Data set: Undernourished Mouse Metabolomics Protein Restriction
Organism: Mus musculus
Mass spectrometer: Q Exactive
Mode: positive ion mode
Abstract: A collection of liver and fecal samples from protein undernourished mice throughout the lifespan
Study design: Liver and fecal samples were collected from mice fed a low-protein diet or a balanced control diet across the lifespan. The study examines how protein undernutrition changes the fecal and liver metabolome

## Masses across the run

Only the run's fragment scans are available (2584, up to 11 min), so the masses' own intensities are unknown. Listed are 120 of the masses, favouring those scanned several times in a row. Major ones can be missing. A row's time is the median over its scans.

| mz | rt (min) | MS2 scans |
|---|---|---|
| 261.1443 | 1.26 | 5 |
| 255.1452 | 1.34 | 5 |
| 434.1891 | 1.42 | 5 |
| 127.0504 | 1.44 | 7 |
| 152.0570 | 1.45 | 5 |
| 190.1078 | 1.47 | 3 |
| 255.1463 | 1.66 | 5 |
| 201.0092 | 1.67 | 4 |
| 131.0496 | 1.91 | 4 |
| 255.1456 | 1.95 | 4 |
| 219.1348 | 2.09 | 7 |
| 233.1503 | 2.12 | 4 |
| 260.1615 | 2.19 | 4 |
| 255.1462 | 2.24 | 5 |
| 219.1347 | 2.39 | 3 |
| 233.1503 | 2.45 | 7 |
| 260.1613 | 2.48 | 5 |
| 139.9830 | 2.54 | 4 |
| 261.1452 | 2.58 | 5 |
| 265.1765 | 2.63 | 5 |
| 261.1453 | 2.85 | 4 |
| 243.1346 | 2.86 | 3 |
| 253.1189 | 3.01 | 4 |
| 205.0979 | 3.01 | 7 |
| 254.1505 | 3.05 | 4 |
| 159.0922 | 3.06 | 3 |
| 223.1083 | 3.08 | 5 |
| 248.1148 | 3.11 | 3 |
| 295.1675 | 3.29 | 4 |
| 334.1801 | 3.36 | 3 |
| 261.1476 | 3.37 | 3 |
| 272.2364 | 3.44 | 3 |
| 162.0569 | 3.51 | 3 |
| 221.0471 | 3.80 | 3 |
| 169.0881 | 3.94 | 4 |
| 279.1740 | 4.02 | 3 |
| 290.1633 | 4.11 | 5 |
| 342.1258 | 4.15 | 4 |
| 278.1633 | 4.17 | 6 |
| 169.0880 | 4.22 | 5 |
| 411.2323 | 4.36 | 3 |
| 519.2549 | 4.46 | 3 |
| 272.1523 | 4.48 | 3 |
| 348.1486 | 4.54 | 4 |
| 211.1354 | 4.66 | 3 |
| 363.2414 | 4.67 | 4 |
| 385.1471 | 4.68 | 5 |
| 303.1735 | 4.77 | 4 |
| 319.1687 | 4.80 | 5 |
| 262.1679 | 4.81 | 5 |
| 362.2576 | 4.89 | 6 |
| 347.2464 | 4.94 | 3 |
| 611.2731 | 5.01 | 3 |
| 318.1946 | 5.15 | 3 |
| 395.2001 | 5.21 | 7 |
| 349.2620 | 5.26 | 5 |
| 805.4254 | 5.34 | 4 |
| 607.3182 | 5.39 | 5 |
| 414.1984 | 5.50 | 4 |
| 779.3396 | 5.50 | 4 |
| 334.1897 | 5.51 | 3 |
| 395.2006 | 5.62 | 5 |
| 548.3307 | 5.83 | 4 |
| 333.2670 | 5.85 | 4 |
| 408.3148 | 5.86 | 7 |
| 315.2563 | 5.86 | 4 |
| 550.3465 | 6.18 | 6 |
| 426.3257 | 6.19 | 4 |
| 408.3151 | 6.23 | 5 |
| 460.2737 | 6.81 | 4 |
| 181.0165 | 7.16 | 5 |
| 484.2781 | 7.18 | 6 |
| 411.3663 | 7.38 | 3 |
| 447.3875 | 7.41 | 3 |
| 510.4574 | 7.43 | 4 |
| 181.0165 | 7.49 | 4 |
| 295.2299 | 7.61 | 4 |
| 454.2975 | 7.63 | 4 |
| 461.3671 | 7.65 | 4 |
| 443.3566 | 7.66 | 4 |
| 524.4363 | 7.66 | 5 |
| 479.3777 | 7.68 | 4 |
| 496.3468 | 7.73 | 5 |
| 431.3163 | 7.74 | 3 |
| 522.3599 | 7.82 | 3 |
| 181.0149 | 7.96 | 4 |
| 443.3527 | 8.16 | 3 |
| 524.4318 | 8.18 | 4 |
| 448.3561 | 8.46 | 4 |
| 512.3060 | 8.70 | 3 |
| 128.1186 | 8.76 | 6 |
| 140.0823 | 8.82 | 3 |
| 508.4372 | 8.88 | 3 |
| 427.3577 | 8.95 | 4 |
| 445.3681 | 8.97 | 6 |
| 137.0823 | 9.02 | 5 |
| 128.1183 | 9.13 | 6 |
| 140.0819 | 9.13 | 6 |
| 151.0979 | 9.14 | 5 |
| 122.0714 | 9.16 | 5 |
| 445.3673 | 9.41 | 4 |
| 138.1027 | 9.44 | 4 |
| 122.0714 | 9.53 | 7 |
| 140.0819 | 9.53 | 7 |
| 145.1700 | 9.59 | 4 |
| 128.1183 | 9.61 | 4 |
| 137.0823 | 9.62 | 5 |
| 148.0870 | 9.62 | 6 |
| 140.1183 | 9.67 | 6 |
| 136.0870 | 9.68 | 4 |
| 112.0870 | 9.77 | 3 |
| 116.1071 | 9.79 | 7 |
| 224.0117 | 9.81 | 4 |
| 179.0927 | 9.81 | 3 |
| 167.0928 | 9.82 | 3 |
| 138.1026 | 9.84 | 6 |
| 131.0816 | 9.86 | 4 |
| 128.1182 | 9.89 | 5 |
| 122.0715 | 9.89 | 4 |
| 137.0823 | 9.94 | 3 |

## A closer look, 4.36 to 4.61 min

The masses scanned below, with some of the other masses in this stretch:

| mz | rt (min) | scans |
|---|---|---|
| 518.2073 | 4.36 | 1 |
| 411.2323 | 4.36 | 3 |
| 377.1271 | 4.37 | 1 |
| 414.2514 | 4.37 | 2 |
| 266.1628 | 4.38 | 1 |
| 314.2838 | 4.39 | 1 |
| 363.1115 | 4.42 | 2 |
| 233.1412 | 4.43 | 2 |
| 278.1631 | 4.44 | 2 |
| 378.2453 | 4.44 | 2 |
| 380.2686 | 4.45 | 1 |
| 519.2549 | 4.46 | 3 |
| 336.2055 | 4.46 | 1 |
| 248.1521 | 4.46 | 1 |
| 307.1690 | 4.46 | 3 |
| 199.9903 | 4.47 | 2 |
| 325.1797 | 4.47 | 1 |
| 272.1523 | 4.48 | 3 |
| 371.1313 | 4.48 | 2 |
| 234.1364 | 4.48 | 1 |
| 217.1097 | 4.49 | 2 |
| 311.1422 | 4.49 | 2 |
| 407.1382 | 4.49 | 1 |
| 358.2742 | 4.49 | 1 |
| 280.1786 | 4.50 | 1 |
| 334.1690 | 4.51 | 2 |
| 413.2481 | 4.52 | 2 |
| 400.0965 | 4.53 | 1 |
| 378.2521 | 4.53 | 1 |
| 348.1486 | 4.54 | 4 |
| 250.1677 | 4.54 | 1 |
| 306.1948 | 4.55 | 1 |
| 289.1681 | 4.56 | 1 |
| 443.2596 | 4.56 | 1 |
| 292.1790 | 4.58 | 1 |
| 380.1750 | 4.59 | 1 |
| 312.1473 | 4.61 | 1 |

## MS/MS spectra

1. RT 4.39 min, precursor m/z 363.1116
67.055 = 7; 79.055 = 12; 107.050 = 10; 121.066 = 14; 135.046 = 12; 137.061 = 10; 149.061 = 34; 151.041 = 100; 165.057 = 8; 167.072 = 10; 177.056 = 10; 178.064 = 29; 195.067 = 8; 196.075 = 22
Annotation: Ion C18H19O8+, likely [M+H]+ of C18H18O8; structure open. Confidence 0.86.
Structure candidates for C18H18O8 [M+H]+, most likely first:
  18% COc1cc(C(=O)C(CO)Oc2ccc(C(=O)O)cc2OC)ccc1O (in silico)
  82% something else
Assigned peaks:
  195.067 C10H11O4+
  177.056 C10H9O3+
  167.072 C9H11O3+
  165.057 C9H9O3+
  151.041 C8H7O3+
  149.061 C9H9O2+
  137.061 C8H9O2+
  135.046 C8H7O2+
  121.066 C8H9O+
  107.050 C7H7O+
  79.055 C6H7+
  67.055 C5H7+

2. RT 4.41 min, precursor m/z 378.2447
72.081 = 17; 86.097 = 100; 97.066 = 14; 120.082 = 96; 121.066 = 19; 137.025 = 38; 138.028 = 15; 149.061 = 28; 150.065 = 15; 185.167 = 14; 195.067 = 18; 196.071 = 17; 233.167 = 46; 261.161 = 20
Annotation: Ion formula probably C18H36NO7+. This scan alone may not settle the call. Confidence 0.52.
Assigned peaks:
  195.067 C10H11O4+
  149.061 C9H9O2+
  137.025 C7H5O3+
  121.066 C8H9O+
  97.066 C6H9O+

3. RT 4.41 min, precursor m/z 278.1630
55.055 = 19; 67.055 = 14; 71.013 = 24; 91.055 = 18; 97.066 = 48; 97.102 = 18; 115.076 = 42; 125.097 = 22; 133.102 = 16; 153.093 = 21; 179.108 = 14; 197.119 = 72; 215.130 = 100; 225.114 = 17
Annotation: Ion C12H24NO6+, likely [M+NH4]+ of C12H20O6; structure open. Confidence 0.96.
Structure candidates for C12H20O6 [M+NH4]+, most likely first:
  13% O=C(O)CCCCCCCC(=O)CC(O)C(=O)O (in silico)
  9% 8-[(2S,4S)-2,4-dihydroxy-3-oxooxolan-2-yl]octanoic acid, O=C(O)CCCCCCCC1(O)OCC(O)C1=O
  78% something else
Assigned peaks:
  225.114 C12H17O4+ (2 H2O + NH3 lost)
  215.130 C11H19O4+ (CH5NO2 lost)
  197.119 C11H17O3+
  179.108 C11H15O2+
  153.093 C9H13O2+
  133.102 C10H13+
  125.097 C8H13O+
  115.076 C6H11O2+
  97.102 C7H13+
  97.066 C6H9O+
  91.055 C7H7+
  71.013 C3H3O2+
  67.055 C5H7+
  55.055 C4H7+

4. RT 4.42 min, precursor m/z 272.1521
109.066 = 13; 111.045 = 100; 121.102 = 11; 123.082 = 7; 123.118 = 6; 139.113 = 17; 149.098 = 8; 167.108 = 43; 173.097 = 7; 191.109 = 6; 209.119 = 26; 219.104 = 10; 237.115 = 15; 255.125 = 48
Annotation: Ion formula probably C13H22NO5+. This scan alone may not settle the call. Confidence 0.73.
Assigned peaks:
  255.125 C13H19O5+ (NH3 lost)
  237.115 C13H17O4+ (H2O + NH3 lost)
  219.104 C13H15O3+ (2 H2O + NH3 lost)
  209.119 C12H17O3+ (CH5NO2 lost)
  191.109 C12H15O2+
  173.097 C12H13O+
  167.108 C10H15O2+
  149.098 C10H13O+
  139.113 C9H15O+
  123.118 C9H15+
  123.082 C8H11O+
  121.102 C9H13+
  111.045 C6H7O2+
  109.066 C7H9O+

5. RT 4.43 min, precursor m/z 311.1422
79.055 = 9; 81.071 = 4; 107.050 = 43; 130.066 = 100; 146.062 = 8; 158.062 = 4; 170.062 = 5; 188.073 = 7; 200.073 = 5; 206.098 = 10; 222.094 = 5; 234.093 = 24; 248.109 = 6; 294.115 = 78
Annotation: Ion C18H19N2O3+, likely [M+H]+ of C18H18N2O3; structure open. This scan alone may not settle the call. Confidence 0.75.
Assigned peaks:
  294.115 C18H16NO3+ (NH3 lost)
  248.109 C17H14NO+ (CH5NO2 lost)
  234.093 C16H12NO+ (C2H7NO2 lost)
  222.094 C15H12NO+ (C3H7NO2 lost)
  206.098 C15H12N+
  200.073 C12H10NO2+
  188.073 C11H10NO2+
  170.062 C11H8NO+
  158.062 C10H8NO+
  146.062 C9H8NO+
  130.066 C9H8N+
  107.050 C7H7O+
  81.071 C6H9+
  79.055 C6H7+

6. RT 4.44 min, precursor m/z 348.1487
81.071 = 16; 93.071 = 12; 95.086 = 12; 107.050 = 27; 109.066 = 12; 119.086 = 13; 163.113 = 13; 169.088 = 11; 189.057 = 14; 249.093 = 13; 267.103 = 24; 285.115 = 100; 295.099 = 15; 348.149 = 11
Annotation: Ion formula probably C18H22NO6+. This scan alone may not settle the call. Confidence 0.72.
Assigned peaks:
  295.099 C18H15O4+ (2 H2O + NH3 lost)
  285.115 C17H17O4+ (CH5NO2 lost)
  267.103 C17H15O3+
  249.093 C17H13O2+
  189.057 C11H9O3+
  169.088 C9H13O3+
  163.113 C11H15O+
  119.086 C9H11+
  109.066 C7H9O+
  107.050 C7H7O+
  95.086 C7H11+
  93.071 C7H9+
  81.071 C6H9+

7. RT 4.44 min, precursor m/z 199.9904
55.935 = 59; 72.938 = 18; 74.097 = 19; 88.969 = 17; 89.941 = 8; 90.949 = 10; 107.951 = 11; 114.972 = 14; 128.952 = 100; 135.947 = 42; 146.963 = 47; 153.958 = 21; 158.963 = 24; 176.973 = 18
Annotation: Reads as inorganic or metal-containing ion. Confidence 0.80.

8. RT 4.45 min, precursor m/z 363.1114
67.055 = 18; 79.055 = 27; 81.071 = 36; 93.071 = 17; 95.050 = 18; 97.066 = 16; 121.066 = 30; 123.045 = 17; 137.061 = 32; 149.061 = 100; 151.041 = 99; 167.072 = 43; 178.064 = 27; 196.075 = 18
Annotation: Ion C18H19O8+, likely [M+H]+ of C18H18O8; structure open. This scan alone may not settle the call. Confidence 0.80.
Structure candidates for C18H18O8 [M+H]+, most likely first:
  17% COc1cc(C(=O)C(CO)Oc2ccc(C(=O)O)cc2OC)ccc1O (in silico)
  83% something else
Assigned peaks:
  167.072 C9H11O3+
  151.041 C8H7O3+
  149.061 C9H9O2+
  137.061 C8H9O2+
  123.045 C7H7O2+
  121.066 C8H9O+
  97.066 C6H9O+
  95.050 C6H7O+
  93.071 C7H9+
  81.071 C6H9+
  79.055 C6H7+
  67.055 C5H7+

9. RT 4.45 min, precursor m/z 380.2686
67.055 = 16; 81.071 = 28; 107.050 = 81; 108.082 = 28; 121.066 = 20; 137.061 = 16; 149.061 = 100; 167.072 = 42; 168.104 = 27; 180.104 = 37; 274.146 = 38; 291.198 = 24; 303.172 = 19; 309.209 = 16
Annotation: Ion formula C18H38NO7+; adduct and structure open. This scan alone may not settle the call. Confidence 0.92.
Assigned peaks:
  309.209 C18H29O4+
  291.198 C18H27O3+
  180.104 C10H14NO2+
  168.104 C9H14NO2+
  167.072 C9H11O3+
  149.061 C9H9O2+
  137.061 C8H9O2+
  121.066 C8H9O+
  107.050 C7H7O+
  81.071 C6H9+
  67.055 C5H7+

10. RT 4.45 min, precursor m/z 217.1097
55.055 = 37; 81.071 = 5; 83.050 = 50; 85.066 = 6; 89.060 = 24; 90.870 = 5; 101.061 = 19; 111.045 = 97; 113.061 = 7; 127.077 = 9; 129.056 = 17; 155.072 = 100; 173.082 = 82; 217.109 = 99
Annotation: Tentatively Lactone G (AA-DEG), O=C1CCCCC(=O)OCCOCCO1 (C10H16O5, [M+H]+). This scan alone may not settle the call. Confidence 0.52.
Structure candidates for C10H16O5 [M+H]+, most likely first:
  52% Lactone G (AA-DEG), O=C1CCCCC(=O)OCCOCCO1
  48% something else
Assigned peaks:
  217.109 C10H17O5+ precursor
  173.082 C8H13O4+ (C2H4O lost)
  155.072 C8H11O3+ (C2H6O2 lost)
  129.056 C6H9O3+ (C4H8O2 lost)
  127.077 C7H11O2+ (C3H6O3 lost)
  113.061 C6H9O2+
  111.045 C6H7O2+
  101.061 C5H9O2+
  89.060 C4H9O2+
  85.066 C5H9O+
  83.050 C5H7O+
  81.071 C6H9+
  55.055 C4H7+

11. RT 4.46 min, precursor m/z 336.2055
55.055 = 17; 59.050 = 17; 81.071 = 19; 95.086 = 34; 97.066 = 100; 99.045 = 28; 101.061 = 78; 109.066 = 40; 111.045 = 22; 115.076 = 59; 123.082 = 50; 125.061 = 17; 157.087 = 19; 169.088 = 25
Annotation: Ion C15H30NO7+, likely [M+NH4]+ of C15H26O7; structure open. Confidence 0.87.
Assigned peaks:
  169.088 C9H13O3+
  157.087 C8H13O3+
  125.061 C7H9O2+
  123.082 C8H11O+
  115.076 C6H11O2+
  111.045 C6H7O2+
  109.066 C7H9O+
  101.061 C5H9O2+
  99.045 C5H7O2+
  97.066 C6H9O+
  95.086 C7H11+
  81.071 C6H9+
  59.050 C3H7O+
  55.055 C4H7+

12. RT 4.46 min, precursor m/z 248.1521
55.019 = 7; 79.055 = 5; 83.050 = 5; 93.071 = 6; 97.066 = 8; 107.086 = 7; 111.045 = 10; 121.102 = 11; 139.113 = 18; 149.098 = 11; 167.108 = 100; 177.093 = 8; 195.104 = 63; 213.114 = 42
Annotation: Ion C11H22NO5+, likely [M+NH4]+ of C11H18O5; structure open. This scan alone may not settle the call. Confidence 0.81.
Structure candidates for C11H18O5 [M+NH4]+, most likely first:
  10% 4-oxoundecanedioic acid, O=C(O)CCCCCCC(=O)CCC(=O)O (in silico)
  3% 6-oxoundecanedioic acid, O=C(O)CCCCC(=O)CCCCC(=O)O
  87% something else
Assigned peaks:
  213.114 C11H17O4+ (H2O + NH3 lost)
  195.104 C11H15O3+ (2 H2O + NH3 lost)
  177.093 C11H13O2+
  167.108 C10H15O2+
  149.098 C10H13O+
  139.113 C9H15O+
  121.102 C9H13+
  111.045 C6H7O2+
  107.086 C8H11+
  97.066 C6H9O+
  93.071 C7H9+
  83.050 C5H7O+
  79.055 C6H7+
  55.019 C3H3O+

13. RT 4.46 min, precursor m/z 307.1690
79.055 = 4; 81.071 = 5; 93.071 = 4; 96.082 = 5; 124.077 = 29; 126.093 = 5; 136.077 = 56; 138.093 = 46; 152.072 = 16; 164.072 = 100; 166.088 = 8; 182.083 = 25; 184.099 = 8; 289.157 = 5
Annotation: Ion formula probably C16H23N2O4+. Confidence 0.72.
Assigned peaks:
  289.157 C16H21N2O3+ (H2O lost)
  184.099 C9H14NO3+
  182.083 C9H12NO3+
  166.088 C9H12NO2+
  164.072 C9H10NO2+
  152.072 C8H10NO2+
  138.093 C8H12NO+
  136.077 C8H10NO+
  126.093 C7H12NO+
  124.077 C7H10NO+
  96.082 C6H10N+
  81.071 C6H9+

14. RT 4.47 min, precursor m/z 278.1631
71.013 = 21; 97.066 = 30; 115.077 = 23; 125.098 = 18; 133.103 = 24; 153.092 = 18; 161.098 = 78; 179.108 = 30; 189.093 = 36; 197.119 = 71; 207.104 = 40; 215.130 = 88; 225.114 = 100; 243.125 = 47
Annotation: Ion C12H24NO6+, likely [M+NH4]+ of C12H20O6; structure open. This scan alone may not settle the call. Confidence 0.88.
Structure candidates for C12H20O6 [M+NH4]+, most likely first:
  11% O=C(O)CCCCCCCC(=O)CC(O)C(=O)O (in silico)
  7% 8-[(2S,4S)-2,4-dihydroxy-3-oxooxolan-2-yl]octanoic acid, O=C(O)CCCCCCCC1(O)OCC(O)C1=O
  82% something else
Assigned peaks:
  243.125 C12H19O5+ (H2O + NH3 lost)
  225.114 C12H17O4+ (2 H2O + NH3 lost)
  215.130 C11H19O4+ (CH5NO2 lost)
  207.104 C12H15O3+
  197.119 C11H17O3+
  189.093 C12H13O2+
  179.108 C11H15O2+
  161.098 C11H13O+
  153.092 C9H13O2+
  133.103 C10H13+
  125.098 C8H13O+
  115.077 C6H11O2+
  97.066 C6H9O+
  71.013 C3H3O2+

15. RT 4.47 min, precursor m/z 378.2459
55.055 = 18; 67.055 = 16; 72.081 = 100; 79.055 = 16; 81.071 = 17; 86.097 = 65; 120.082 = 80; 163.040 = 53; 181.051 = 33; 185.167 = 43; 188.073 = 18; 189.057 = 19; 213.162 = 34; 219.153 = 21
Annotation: Ion formula probably C18H36NO7+. This scan alone may not settle the call. Confidence 0.82.
Assigned peaks:
  213.162 C16H21+
  189.057 C11H9O3+
  188.073 C11H10NO2+
  181.051 C9H9O4+
  163.040 C9H7O3+
  81.071 C6H9+
  79.055 C6H7+
  67.055 C5H7+
  55.055 C4H7+

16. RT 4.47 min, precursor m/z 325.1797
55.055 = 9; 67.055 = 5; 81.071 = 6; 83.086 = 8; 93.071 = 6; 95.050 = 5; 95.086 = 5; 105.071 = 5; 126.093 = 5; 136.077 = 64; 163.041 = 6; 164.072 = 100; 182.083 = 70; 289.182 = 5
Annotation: Ion formula probably C16H25N2O5+. This ion alone may not settle the call. Confidence 0.52.
Assigned peaks:
  182.083 C9H12NO3+
  164.072 C9H10NO2+
  163.041 C9H7O3+
  136.077 C8H10NO+
  126.093 C7H12NO+
  105.071 C8H9+
  95.086 C7H11+
  95.050 C6H7O+
  93.071 C7H9+
  83.086 C6H11+
  81.071 C6H9+
  67.055 C5H7+
  55.055 C4H7+

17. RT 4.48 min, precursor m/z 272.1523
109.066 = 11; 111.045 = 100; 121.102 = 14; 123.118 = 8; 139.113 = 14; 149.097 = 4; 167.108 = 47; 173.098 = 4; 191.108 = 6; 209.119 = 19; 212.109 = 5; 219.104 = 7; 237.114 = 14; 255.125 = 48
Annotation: Ion formula probably C13H22NO5+. This scan alone may not settle the call. Confidence 0.75.
Assigned peaks:
  255.125 C13H19O5+ (NH3 lost)
  237.114 C13H17O4+ (H2O + NH3 lost)
  219.104 C13H15O3+ (2 H2O + NH3 lost)
  209.119 C12H17O3+ (CH5NO2 lost)
  191.108 C12H15O2+
  167.108 C10H15O2+
  149.097 C10H13O+
  139.113 C9H15O+
  123.118 C9H15+
  121.102 C9H13+
  111.045 C6H7O2+
  109.066 C7H9O+

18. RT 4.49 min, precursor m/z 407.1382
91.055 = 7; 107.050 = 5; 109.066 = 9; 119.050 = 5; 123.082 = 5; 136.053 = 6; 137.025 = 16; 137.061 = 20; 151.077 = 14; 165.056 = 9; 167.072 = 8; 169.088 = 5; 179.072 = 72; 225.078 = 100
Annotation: Tentative formulas, best first: C20H23O9+, score 0.19; C17H27O9S+, score 0.12.

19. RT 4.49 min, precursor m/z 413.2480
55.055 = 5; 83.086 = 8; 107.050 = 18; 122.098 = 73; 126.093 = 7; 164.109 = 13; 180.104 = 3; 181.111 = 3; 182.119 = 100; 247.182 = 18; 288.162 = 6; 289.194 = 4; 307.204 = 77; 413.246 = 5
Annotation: Ion formula probably C24H33N2O4+. Confidence 0.79.
Assigned peaks:
  413.246 C24H33N2O4+ precursor
  288.162 C17H22NO3+
  247.182 C15H23N2O+
  182.119 C10H16NO2+
  164.109 C10H14NO+
  126.093 C7H12NO+
  122.098 C8H12N+
  107.050 C7H7O+
  83.086 C6H11+
  55.055 C4H7+

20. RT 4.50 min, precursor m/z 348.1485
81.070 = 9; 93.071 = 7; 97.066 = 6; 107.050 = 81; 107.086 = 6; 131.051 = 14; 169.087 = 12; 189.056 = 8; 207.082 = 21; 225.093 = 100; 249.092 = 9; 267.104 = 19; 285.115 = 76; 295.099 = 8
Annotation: Fragments with one fitting formula: 107.086 C8H11+, 93.071 C7H9+, 81.070 C6H9+. Tentative formulas, best first: C15H26NO6S+, score 0.32; C18H23ClN3O2+, score 0.18.

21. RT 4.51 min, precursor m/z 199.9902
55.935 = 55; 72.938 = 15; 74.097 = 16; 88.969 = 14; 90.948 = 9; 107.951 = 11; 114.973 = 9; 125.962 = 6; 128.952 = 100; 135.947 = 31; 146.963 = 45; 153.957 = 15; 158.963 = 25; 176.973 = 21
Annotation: Reads as inorganic or metal-containing ion. Confidence 0.80.

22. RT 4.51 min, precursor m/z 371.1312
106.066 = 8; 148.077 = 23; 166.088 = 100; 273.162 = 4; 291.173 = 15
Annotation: Ion formula probably C16H23N2O6S+. This ion alone may not settle the call. Confidence 0.56.
Assigned peaks:
  291.173 C16H23N2O3+ (SO3 lost)
  148.077 C9H10NO+
  106.066 C7H8N+

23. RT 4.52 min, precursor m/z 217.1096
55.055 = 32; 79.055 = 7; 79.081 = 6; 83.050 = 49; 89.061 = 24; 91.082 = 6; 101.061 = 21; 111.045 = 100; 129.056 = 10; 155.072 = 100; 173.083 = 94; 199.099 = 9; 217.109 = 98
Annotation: Tentatively Lactone G (AA-DEG), O=C1CCCCC(=O)OCCOCCO1 (C10H16O5, [M+H]+). This scan alone may not settle the call. Confidence 0.52.
Structure candidates for C10H16O5 [M+H]+, most likely first:
  52% Lactone G (AA-DEG), O=C1CCCCC(=O)OCCOCCO1
  48% something else
Assigned peaks:
  217.109 C10H17O5+ precursor
  199.099 C10H15O4+ (H2O lost)
  173.083 C8H13O4+ (C2H4O lost)
  155.072 C8H11O3+ (C2H6O2 lost)
  129.056 C6H9O3+ (C4H8O2 lost)
  111.045 C6H7O2+
  101.061 C5H9O2+
  89.061 C4H9O2+
  83.050 C5H7O+
  79.055 C6H7+
  55.055 C4H7+

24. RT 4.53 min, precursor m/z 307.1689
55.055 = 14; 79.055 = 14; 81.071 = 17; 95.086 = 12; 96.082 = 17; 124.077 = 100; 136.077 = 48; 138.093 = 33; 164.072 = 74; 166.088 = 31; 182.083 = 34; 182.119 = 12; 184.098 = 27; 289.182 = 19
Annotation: Ion formula probably C16H23N2O4+. Confidence 0.72.
Assigned peaks:
  184.098 C9H14NO3+
  182.119 C10H16NO2+
  182.083 C9H12NO3+
  166.088 C9H12NO2+
  164.072 C9H10NO2+
  138.093 C8H12NO+
  136.077 C8H10NO+
  124.077 C7H10NO+
  96.082 C6H10N+
  95.086 C7H11+
  81.071 C6H9+
  79.055 C6H7+
  55.055 C4H7+

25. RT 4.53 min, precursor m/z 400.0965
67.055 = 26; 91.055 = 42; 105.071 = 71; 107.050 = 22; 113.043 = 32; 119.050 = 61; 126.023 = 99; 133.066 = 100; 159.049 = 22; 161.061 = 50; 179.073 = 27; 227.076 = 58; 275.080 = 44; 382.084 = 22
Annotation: Ion formula probably C18H19NNaO8+. This ion alone may not settle the call. Confidence 0.66.
Assigned peaks:
  161.061 C10H9O2+
  133.066 C9H9O+
  119.050 C8H7O+
  107.050 C7H7O+
  105.071 C8H9+
  91.055 C7H7+
  67.055 C5H7+

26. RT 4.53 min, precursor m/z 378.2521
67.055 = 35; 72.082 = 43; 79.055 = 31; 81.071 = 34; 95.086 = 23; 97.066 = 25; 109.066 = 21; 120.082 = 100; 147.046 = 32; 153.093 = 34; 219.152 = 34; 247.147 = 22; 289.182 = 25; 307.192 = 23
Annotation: Ion formula probably C18H36NO7+. Confidence 0.65.
Assigned peaks:
  307.192 C18H27O4+
  289.182 C18H25O3+
  153.093 C9H13O2+
  147.046 C9H7O2+
  109.066 C7H9O+
  97.066 C6H9O+
  95.086 C7H11+
  81.071 C6H9+
  79.055 C6H7+
  67.055 C5H7+

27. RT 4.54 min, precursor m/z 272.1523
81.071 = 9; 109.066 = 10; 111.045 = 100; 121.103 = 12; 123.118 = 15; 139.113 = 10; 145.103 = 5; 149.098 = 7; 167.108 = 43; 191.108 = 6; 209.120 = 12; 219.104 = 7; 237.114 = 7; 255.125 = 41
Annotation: Ion formula probably C13H22NO5+. This scan alone may not settle the call. Confidence 0.74.
Assigned peaks:
  255.125 C13H19O5+ (NH3 lost)
  237.114 C13H17O4+ (H2O + NH3 lost)
  219.104 C13H15O3+ (2 H2O + NH3 lost)
  209.120 C12H17O3+ (CH5NO2 lost)
  191.108 C12H15O2+
  167.108 C10H15O2+
  149.098 C10H13O+
  145.103 C11H13+
  139.113 C9H15O+
  123.118 C9H15+
  121.103 C9H13+
  111.045 C6H7O2+
  109.066 C7H9O+
  81.071 C6H9+

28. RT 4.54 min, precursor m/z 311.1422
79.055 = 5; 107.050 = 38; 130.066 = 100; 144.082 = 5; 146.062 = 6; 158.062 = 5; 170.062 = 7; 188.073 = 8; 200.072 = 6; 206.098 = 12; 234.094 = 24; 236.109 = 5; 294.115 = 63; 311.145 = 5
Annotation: Ion C18H19N2O3+, likely [M+H]+ of C18H18N2O3; structure open. This scan alone may not settle the call. Confidence 0.82.
Assigned peaks:
  294.115 C18H16NO3+ (NH3 lost)
  236.109 C16H14NO+ (C2H5NO2 lost)
  234.094 C16H12NO+ (C2H7NO2 lost)
  206.098 C15H12N+
  200.072 C12H10NO2+
  188.073 C11H10NO2+
  170.062 C11H8NO+
  158.062 C10H8NO+
  146.062 C9H8NO+
  144.082 C10H10N+
  130.066 C9H8N+
  107.050 C7H7O+
  79.055 C6H7+

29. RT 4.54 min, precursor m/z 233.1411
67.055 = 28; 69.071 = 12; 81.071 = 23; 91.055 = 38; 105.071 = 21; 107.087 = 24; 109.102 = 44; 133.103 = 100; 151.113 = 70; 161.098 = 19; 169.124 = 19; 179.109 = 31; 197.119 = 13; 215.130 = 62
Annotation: Ion C11H21O5+, likely [M+H]+ of C11H20O5; structure open. This scan alone may not settle the call. Confidence 0.90.
Structure candidates for C11H20O5 [M+H]+, most likely first:
  41% 3-hydroxyundecanedioic acid, O=C(O)CCCCCCCC(O)CC(=O)O
  59% something else
Assigned peaks:
  215.130 C11H19O4+ (H2O lost)
  197.119 C11H17O3+ (2 H2O lost)
  179.109 C11H15O2+ (3 H2O lost)
  169.124 C10H17O2+ (CH2O2 + H2O lost)
  161.098 C11H13O+
  151.113 C10H15O+
  133.103 C10H13+
  109.102 C8H13+
  107.087 C8H11+
  105.071 C8H9+
  91.055 C7H7+
  81.071 C6H9+
  69.071 C5H9+
  67.055 C5H7+

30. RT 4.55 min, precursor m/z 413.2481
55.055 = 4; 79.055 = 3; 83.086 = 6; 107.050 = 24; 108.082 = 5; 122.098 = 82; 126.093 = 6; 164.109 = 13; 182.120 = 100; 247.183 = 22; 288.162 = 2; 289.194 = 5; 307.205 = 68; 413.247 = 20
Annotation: Ion formula probably C24H33N2O4+. Confidence 0.79.
Assigned peaks:
  413.247 C24H33N2O4+ precursor
  247.183 C15H23N2O+
  182.120 C10H16NO2+
  164.109 C10H14NO+
  126.093 C7H12NO+
  122.098 C8H12N+
  108.082 C7H10N+
  107.050 C7H7O+
  83.086 C6H11+
  55.055 C4H7+

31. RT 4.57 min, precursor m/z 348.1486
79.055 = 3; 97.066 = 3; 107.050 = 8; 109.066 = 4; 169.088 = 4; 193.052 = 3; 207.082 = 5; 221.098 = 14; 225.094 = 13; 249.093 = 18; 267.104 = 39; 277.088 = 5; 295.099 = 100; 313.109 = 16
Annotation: Mass differences fit H2O + NH3 to 313.109. Tentative formulas, best first: C15H26NO6S+, score 0.51; C18H23ClN3O2+, score 0.30. Assuming C15H26NO6S+: fragments: 313.109 C15H21O5S+, 295.099 C15H19O4S+, 277.088 C15H17O3S+, 267.104 C14H19O3S+, 249.093 C14H17O2S+, 225.094 C12H17O2S+, 221.098 C13H17OS+, 207.082 C12H15OS+, 169.088 C9H13O3+, 107.050 C7H7O+.

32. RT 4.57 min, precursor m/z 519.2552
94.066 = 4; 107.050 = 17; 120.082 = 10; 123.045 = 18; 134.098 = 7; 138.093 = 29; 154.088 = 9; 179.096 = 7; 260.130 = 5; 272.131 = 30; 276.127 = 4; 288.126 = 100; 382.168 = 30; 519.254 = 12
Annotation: Ion formula probably C30H35N2O6+. Confidence 0.60.
Assigned peaks:
  519.254 C30H35N2O6+ precursor
  382.168 C22H24NO5+
  288.126 C16H18NO4+
  260.130 C15H18NO3+
  154.088 C8H12NO2+
  138.093 C8H12NO+
  134.098 C9H12N+
  123.045 C7H7O2+
  120.082 C8H10N+
  107.050 C7H7O+
  94.066 C6H8N+

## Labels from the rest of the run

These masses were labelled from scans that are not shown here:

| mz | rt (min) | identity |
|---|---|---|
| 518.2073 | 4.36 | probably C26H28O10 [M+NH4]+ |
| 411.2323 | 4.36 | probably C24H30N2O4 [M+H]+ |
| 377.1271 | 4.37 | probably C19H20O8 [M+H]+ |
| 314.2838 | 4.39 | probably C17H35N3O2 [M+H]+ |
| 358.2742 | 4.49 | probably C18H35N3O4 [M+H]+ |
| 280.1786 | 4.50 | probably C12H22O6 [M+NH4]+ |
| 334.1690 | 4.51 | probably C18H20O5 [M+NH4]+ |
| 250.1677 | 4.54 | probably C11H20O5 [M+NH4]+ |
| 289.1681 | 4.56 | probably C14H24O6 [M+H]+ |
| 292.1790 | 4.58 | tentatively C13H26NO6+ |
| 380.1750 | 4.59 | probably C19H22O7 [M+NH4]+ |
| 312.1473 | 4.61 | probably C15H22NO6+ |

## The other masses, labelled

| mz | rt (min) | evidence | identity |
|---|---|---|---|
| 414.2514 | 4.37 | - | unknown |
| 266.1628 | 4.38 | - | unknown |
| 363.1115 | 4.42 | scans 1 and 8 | probably C18H18O8 [M+H]+ |
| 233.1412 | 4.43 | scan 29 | probably C11H20O5 [M+H]+ |
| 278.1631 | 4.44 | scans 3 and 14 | probably C12H20O6 [M+NH4]+ |
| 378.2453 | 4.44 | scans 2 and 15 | tentatively C18H36NO7+ |
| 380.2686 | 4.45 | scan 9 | probably C18H38NO7+ |
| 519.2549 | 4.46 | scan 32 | tentatively C30H35N2O6+ |
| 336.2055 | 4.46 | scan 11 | probably C15H26O7 [M+NH4]+ |
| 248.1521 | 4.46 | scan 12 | probably C11H18O5 [M+NH4]+ |
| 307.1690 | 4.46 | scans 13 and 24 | tentatively C16H23N2O4+ |
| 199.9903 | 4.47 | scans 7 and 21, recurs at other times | probably an inorganic or metal-containing ion (perhaps background, or a peak's tail) |
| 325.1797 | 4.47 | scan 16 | tentatively C16H25N2O5+ |
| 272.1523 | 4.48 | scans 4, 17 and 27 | tentatively C13H22NO5+ |
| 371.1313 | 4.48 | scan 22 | tentatively C16H23N2O6S+ |
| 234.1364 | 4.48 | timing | probably [M+NH4]+ of the molecule that gives 217.1097 (tentatively Lactone G (AA-DEG)), usually a lab contaminant |
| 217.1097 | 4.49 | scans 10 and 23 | tentatively Lactone G (AA-DEG), C10H16O5 [M+H]+, usually a lab contaminant |
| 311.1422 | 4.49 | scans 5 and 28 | probably C18H18N2O3 [M+H]+ |
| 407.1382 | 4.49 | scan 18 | unknown |
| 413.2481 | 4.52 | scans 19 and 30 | tentatively C24H33N2O4+ |
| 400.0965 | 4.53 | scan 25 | tentatively C18H19NNaO8+ |
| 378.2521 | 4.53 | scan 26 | tentatively C18H36NO7+ |
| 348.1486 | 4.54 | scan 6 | tentatively C18H22NO6+ |
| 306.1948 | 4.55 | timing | probably [M+NH4]+ of the molecule that gives 289.1681 (C14H24O6) |
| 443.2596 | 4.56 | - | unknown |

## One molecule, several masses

- At 4.49 min, 2 masses probably come from one molecule, tentatively Lactone G (AA-DEG) (C10H16O5), usually a lab contaminant: 217.1097 [M+H]+ and 234.1364 [M+NH4]+.
- At 4.56 min, 2 masses probably come from one molecule, C14H24O6: 289.1681 [M+H]+ and 306.1948 [M+NH4]+.